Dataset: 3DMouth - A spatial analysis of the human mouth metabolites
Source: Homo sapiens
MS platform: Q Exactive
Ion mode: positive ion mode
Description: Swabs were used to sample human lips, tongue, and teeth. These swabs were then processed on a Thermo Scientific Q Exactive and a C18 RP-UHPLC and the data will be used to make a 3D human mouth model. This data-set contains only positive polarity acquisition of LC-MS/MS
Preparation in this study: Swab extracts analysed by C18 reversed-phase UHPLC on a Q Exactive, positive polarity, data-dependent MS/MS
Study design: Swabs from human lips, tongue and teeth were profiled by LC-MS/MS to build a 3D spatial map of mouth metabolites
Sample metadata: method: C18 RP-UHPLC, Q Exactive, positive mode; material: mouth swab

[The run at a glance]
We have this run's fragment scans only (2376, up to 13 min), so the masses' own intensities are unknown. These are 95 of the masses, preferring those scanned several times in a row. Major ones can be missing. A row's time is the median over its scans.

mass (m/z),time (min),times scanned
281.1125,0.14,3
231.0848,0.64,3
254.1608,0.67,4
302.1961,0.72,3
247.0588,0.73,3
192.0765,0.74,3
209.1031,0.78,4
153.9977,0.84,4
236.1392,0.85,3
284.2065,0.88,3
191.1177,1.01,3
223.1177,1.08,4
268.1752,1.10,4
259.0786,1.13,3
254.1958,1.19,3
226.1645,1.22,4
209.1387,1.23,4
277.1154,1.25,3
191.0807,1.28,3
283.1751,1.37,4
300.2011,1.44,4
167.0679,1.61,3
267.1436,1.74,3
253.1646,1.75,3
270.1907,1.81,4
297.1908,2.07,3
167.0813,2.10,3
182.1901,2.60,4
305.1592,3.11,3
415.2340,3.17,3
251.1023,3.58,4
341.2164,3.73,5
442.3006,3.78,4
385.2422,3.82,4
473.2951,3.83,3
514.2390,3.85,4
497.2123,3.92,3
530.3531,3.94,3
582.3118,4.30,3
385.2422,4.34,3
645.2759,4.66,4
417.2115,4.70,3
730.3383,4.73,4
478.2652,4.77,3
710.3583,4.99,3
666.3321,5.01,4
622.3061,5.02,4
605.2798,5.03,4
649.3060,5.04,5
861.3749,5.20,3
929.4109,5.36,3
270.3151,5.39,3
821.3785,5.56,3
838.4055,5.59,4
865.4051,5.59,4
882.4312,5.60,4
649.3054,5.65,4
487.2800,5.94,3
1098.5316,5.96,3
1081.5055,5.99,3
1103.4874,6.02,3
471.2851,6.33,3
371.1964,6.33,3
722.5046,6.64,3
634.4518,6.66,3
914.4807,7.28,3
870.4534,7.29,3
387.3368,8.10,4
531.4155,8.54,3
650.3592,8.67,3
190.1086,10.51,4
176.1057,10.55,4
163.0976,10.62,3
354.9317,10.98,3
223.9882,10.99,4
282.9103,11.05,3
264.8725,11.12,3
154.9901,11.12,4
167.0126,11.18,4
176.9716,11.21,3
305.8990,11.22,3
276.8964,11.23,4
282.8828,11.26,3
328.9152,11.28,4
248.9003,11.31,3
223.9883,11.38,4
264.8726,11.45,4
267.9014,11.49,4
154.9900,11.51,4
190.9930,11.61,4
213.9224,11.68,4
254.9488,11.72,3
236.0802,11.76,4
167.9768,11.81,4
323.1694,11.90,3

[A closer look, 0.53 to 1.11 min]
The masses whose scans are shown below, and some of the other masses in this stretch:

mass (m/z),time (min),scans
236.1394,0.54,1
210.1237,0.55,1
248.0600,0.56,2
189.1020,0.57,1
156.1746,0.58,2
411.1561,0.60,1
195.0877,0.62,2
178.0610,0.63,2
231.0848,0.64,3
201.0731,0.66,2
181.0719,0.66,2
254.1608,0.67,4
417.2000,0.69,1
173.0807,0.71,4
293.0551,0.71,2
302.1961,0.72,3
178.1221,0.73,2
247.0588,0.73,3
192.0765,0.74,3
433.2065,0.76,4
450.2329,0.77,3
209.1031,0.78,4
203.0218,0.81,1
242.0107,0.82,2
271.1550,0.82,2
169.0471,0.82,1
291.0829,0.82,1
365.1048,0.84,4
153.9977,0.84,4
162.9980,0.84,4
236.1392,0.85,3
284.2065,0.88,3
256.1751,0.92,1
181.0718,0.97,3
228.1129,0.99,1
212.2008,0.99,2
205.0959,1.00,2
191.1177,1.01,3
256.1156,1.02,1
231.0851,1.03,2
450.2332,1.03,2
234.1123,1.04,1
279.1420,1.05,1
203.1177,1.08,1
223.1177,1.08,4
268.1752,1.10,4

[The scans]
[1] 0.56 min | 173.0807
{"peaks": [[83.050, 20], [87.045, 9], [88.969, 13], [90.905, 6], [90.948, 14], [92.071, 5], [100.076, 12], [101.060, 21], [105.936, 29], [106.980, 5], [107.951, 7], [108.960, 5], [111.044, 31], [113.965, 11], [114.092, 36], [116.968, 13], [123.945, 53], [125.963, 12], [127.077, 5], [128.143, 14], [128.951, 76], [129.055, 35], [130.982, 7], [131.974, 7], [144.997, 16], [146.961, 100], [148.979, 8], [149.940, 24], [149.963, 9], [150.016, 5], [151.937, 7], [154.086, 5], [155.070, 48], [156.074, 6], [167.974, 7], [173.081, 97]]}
Composition C8H13O4+; not identified further. A better scan would help confirm this. Some main peaks are unassigned, so the spectrum may be mixed.

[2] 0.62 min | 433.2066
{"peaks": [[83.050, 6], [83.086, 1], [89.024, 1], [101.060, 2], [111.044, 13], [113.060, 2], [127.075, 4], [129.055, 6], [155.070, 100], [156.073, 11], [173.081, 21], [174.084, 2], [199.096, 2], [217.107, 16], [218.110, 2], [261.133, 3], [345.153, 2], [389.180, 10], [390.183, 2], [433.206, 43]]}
Tentatively 1,4,7,14,17,20-hexaoxacyclohexacosane-8,13,21,26-tetrone, O=C1CCCCC(=O)OCCOCCOC(=O)CCCCC(=O)OCCOCCO1 (C20H32O10, [M+H]+). Confidence 0.67. Likely class: Carboxylic acids and derivatives.
Structure candidates for C20H32O10 [M+H]+, most likely first: 1,4,7,14,17,20-hexaoxacyclohexacosane-8,13,21,26-tetrone, O=C1CCCCC(=O)OCCOCCOC(=O)CCCCC(=O)OCCOCCO1 (0.67); not listed (0.33)
Assigned peaks: m/z 83.050 C5H7O+; m/z 111.044 C6H7O2+; m/z 127.075 C7H11O2+; m/z 129.055 C6H9O3+; m/z 173.081 C8H13O4+; m/z 217.107 C10H17O5+; m/z 389.180 C18H29O9+ (C2H4O lost); m/z 433.206 C20H33O10+ (precursor)

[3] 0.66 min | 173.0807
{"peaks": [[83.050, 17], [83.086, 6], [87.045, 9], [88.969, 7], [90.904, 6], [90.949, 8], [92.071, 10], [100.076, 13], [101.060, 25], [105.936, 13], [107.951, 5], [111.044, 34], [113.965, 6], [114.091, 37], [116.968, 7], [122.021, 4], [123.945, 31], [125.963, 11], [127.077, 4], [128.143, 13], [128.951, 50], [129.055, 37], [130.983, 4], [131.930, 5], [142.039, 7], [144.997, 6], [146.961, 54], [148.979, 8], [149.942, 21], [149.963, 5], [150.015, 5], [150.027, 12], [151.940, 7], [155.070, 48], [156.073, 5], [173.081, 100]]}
Composition C8H13O4+; not identified further. Possibly formed in the source.

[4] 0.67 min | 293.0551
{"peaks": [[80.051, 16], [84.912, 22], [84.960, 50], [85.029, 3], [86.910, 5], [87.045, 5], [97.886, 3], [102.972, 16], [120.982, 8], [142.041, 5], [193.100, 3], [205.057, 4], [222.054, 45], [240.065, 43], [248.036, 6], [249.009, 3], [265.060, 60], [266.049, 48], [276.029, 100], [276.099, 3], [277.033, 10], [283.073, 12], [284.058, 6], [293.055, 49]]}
Probably not a sample metabolite as such: iron adduct ion, FeC10H18N2O3Na+. Confidence 0.80.

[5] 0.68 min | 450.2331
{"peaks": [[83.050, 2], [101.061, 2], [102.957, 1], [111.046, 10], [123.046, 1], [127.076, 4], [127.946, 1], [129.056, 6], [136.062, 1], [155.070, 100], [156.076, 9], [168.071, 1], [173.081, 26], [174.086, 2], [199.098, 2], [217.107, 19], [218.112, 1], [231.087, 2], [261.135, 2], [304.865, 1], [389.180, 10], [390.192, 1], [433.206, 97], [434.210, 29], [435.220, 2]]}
[M+NH4]+ of C20H32O10, probably 1,4,7,14,17,20-hexaoxacyclohexacosane-8,13,21,26-tetrone, O=C1CCCCC(=O)OCCOCCOC(=O)CCCCC(=O)OCCOCCO1. Confidence 0.74. Likely class: Carboxylic acids and derivatives.
Structure candidates for C20H32O10 [M+NH4]+, most likely first: 1,4,7,14,17,20-hexaoxacyclohexacosane-8,13,21,26-tetrone, O=C1CCCCC(=O)OCCOCCOC(=O)CCCCC(=O)OCCOCCO1 (0.74); not listed (0.26)
Assigned peaks: m/z 111.046 C6H7O2+; m/z 173.081 C8H13O4+; m/z 217.107 C10H17O5+; m/z 389.180 C18H29O9+ (C2H7NO lost); m/z 433.206 C20H33O10+ (NH3 lost)

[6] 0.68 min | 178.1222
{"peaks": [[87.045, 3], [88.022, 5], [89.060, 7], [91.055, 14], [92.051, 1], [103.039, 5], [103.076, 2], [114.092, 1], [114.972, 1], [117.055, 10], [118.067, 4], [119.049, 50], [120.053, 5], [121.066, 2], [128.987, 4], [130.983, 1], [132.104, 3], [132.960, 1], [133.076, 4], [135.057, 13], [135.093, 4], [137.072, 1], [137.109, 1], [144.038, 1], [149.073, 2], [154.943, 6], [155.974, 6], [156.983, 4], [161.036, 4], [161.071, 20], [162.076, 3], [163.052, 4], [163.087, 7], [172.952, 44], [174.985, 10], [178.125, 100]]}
Neutral losses: C3H9N to 119.049. Fragments with one fitting formula: 132.104 C6H14NO2+, 91.055 C7H7+. Commonly read as 91.055 (benzyl or tropylium), though other structures fit.

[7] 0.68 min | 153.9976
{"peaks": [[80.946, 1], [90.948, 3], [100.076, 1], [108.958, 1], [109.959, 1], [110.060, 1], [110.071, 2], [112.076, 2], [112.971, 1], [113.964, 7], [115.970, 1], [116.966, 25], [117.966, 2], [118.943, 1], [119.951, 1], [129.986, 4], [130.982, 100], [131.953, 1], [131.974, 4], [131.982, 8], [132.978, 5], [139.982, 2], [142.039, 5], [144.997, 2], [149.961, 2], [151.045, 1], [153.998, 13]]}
Likely inorganic or metal-containing ion. Confidence 0.80.

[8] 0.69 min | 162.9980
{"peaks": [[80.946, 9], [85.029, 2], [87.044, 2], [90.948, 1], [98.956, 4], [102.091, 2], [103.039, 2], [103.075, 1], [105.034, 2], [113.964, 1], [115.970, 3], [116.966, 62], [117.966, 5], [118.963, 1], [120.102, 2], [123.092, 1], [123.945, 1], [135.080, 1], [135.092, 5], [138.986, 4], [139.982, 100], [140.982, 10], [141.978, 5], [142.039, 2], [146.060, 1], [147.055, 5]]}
Likely inorganic or metal-containing ion. Confidence 0.80.

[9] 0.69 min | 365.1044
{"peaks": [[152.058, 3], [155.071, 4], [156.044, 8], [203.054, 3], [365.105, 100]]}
Best ion formula, uncertain: C12H22NaO11+. A better scan would help confirm this.

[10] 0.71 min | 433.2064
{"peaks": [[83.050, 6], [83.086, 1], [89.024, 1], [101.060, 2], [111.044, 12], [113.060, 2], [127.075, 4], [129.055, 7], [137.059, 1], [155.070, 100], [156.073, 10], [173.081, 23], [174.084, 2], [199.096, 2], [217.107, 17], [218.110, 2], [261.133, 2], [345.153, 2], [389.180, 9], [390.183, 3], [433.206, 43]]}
Tentatively 1,4,7,14,17,20-hexaoxacyclohexacosane-8,13,21,26-tetrone, O=C1CCCCC(=O)OCCOCCOC(=O)CCCCC(=O)OCCOCCO1 (C20H32O10, [M+H]+). Confidence 0.67. Likely class: Carboxylic acids and derivatives.
Structure candidates for C20H32O10 [M+H]+, most likely first: 1,4,7,14,17,20-hexaoxacyclohexacosane-8,13,21,26-tetrone, O=C1CCCCC(=O)OCCOCCOC(=O)CCCCC(=O)OCCOCCO1 (0.67); not listed (0.33)
Assigned peaks: m/z 83.050 C5H7O+; m/z 111.044 C6H7O2+; m/z 127.075 C7H11O2+; m/z 129.055 C6H9O3+; m/z 173.081 C8H13O4+; m/z 217.107 C10H17O5+; m/z 389.180 C18H29O9+ (C2H4O lost); m/z 433.206 C20H33O10+ (precursor)

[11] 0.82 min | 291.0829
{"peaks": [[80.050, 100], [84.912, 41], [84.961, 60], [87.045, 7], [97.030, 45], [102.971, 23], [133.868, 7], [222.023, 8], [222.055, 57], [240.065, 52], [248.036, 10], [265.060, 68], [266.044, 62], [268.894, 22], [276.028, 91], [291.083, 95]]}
Fragments with one fitting formula: 97.030 C5H5O2+, 87.045 C4H7O2+, 80.050 C5H6N+.

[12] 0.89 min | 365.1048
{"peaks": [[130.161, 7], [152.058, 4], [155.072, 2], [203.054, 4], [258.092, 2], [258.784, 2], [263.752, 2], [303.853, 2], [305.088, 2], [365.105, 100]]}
Best ion formula, uncertain: C12H22NaO11+.

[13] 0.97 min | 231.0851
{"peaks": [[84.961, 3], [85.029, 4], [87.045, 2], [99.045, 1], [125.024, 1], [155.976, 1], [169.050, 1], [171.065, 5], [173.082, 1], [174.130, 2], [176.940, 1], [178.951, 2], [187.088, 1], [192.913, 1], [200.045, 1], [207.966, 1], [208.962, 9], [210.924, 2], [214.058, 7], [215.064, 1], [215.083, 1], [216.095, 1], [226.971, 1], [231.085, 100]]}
C9H12N4NaO2+; most likely C9H12N4O2 as [M+Na]+. No structure assigned. A better scan would help confirm this. Confidence 0.82.
Assigned peaks: m/z 85.029 C4H5O2+ (C5H7N4Na lost); m/z 87.045 C4H7O2+ (C5H5N4Na lost); m/z 99.045 C5H7O2+ (C4H5N4Na lost); m/z 171.065 C7H8N4Na+ (C2H4O2 lost); m/z 173.082 C9H9N4+; m/z 200.045 C8H7N3NaO2+ (CH5N lost); m/z 214.058 C9H9N3NaO2+ (NH3 lost); m/z 231.085 C9H12N4NaO2+ (precursor)

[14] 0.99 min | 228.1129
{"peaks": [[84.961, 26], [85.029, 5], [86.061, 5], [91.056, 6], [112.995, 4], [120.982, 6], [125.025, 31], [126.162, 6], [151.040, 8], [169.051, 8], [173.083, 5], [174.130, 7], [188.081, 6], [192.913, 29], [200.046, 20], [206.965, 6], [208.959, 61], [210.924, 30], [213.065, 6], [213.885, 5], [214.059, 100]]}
Best ion formula, uncertain: C11H15N3NaO+. Another ion of the same compound would help confirm this. Some main peaks are unassigned, so the spectrum may be mixed.

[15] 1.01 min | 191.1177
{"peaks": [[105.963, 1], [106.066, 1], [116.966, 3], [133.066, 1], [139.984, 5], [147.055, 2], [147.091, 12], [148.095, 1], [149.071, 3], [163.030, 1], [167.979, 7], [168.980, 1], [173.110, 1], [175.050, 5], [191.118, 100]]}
Best ion formula, uncertain: C11H15N2O+. A better scan would help confirm this.

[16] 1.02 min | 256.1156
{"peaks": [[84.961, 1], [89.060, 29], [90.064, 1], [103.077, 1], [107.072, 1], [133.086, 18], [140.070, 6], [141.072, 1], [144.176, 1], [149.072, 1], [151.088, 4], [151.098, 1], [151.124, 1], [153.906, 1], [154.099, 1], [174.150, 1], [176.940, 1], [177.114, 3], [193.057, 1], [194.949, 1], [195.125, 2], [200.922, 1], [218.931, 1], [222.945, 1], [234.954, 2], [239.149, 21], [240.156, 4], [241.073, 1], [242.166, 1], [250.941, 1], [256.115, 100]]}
C10H19NNaO5+; most likely C10H19NO5 as [M+Na]+. No structure assigned. A better scan would help confirm this. Confidence 0.85.
Assigned peaks: m/z 89.060 C4H9O2+ (C6H10NNaO3 lost); m/z 256.115 C10H19NNaO5+ (precursor)

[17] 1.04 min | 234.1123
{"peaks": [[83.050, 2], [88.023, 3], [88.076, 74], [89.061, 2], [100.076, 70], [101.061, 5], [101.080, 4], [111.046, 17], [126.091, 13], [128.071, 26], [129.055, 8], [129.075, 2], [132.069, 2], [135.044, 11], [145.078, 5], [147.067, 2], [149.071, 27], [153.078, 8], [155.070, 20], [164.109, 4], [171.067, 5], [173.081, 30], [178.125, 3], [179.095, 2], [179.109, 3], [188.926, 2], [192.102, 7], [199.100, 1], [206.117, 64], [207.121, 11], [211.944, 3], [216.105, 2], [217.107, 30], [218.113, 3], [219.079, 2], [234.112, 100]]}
Best ion formula, uncertain: C13H16NO3+. Confidence 0.80.
Assigned peaks: m/z 88.076 C4H10NO+ (C9H6O2 lost); m/z 100.076 C5H10NO+ (C8H6O2 lost); m/z 101.061 C5H9O2+ (C8H7NO lost); m/z 111.046 C6H7O2+ (C7H9NO lost); m/z 126.091 C7H12NO+ (C6H4O2 lost); m/z 128.071 C6H10NO2+ (C7H6O lost); m/z 129.055 C6H9O3+ (C7H7N lost); m/z 135.044 C8H7O2+ (C5H9NO lost); m/z 164.109 C10H14NO+ (C3H2O2 lost); m/z 192.102 C11H14NO2+ (C2H2O lost); m/z 206.117 C12H16NO2+ (CO lost); m/z 234.112 C13H16NO3+ (precursor)

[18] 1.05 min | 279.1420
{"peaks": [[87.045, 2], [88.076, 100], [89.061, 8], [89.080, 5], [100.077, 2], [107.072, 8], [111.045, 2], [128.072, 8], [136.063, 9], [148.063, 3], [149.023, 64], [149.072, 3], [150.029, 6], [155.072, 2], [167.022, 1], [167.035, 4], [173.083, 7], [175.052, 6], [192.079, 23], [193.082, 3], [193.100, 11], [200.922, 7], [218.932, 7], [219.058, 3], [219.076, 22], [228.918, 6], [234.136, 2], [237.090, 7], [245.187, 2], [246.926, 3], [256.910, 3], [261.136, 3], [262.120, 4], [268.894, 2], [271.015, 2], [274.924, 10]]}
C13H19N4O3+; most likely C13H18N4O3 as [M+H]+. No structure assigned. Confidence 0.88.
Assigned peaks: m/z 88.076 C4H10NO+ (C9H9N3O2 lost); m/z 107.072 C4H11O3+ (C9H8N4 lost); m/z 128.072 C6H10NO2+ (C7H9N3O lost); m/z 149.023 C8H5O3+ (C5H14N4 lost); m/z 173.083 C9H9N4+ (C4H10O3 lost); m/z 219.076 C11H11N2O3+ (C2H8N2 lost)

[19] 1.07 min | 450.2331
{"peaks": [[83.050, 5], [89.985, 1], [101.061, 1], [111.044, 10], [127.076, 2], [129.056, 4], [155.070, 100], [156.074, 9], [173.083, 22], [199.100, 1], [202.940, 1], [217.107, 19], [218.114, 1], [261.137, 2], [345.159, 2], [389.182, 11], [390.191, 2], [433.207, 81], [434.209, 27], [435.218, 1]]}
Composition C20H36NO10+; not identified further. Confidence 0.99. Likely class: Carboxylic acids and derivatives.
Assigned peaks: m/z 83.050 C5H7O+; m/z 111.044 C6H7O2+; m/z 129.056 C6H9O3+; m/z 217.107 C10H17O5+; m/z 389.182 C18H29O9+ (C2H7NO lost); m/z 433.207 C20H33O10+ (NH3 lost)

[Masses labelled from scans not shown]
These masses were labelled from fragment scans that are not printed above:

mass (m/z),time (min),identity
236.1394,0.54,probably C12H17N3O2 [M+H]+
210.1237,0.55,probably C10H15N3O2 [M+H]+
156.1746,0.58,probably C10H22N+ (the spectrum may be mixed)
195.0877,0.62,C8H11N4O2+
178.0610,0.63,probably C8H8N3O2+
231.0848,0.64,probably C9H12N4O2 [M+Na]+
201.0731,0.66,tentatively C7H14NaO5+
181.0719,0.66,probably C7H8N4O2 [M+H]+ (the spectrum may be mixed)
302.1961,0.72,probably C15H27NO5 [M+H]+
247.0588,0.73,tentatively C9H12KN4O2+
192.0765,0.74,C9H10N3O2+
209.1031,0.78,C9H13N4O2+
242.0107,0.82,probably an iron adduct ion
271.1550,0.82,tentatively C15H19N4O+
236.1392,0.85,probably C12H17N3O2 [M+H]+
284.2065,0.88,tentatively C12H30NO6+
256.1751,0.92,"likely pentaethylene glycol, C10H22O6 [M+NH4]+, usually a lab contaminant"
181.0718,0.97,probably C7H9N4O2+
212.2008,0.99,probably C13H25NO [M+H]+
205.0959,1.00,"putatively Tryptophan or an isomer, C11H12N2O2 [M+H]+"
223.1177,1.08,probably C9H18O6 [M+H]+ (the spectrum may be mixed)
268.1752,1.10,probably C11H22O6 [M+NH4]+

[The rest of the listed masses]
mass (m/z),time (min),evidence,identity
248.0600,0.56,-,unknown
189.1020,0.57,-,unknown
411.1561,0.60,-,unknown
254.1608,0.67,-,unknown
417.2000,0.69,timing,probably [2M+H]+ of the molecule that gives 231.0848 (C9H12N4O2)
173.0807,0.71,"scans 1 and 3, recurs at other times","probably C8H13O4+ (the spectrum may be mixed) (perhaps background, or a peak's tail)"
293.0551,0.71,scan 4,probably an iron adduct ion
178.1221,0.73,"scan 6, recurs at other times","unknown (perhaps background, or a peak's tail)"
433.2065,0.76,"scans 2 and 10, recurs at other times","tentatively 1,4,7,14,17,20-hexaoxacyclohexacosane-8,13,21,26-tetrone, C20H32O10 [M+H]+, usually a lab contaminant (perhaps background, or a peak's tail)"
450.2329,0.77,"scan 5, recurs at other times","likely 1,4,7,14,17,20-hexaoxacyclohexacosane-8,13,21,26-tetrone, C20H32O10 [M+NH4]+, usually a lab contaminant (perhaps background, or a peak's tail)"
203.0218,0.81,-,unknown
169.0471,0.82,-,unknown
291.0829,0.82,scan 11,unknown
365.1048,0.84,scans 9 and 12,tentatively C12H22NaO11+
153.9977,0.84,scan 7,probably an inorganic or metal-containing ion
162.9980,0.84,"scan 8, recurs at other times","probably an inorganic or metal-containing ion (perhaps background, or a peak's tail)"
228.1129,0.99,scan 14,tentatively C11H15N3NaO+ (the spectrum may be mixed)
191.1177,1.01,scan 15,tentatively C11H15N2O+
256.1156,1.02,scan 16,probably C10H19NO5 [M+Na]+
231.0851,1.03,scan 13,probably C9H12N4O2 [M+Na]+
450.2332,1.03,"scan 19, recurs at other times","C20H36NO10+ (perhaps background, or a peak's tail)"
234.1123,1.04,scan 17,tentatively C13H16NO3+
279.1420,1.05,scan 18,probably C13H18N4O3 [M+H]+
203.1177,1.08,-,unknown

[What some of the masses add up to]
- At 0.64 min, 2 masses probably come from one molecule, C9H12N4O2: 231.0848 [M+Na]+ and 417.2000 [2M+H]+.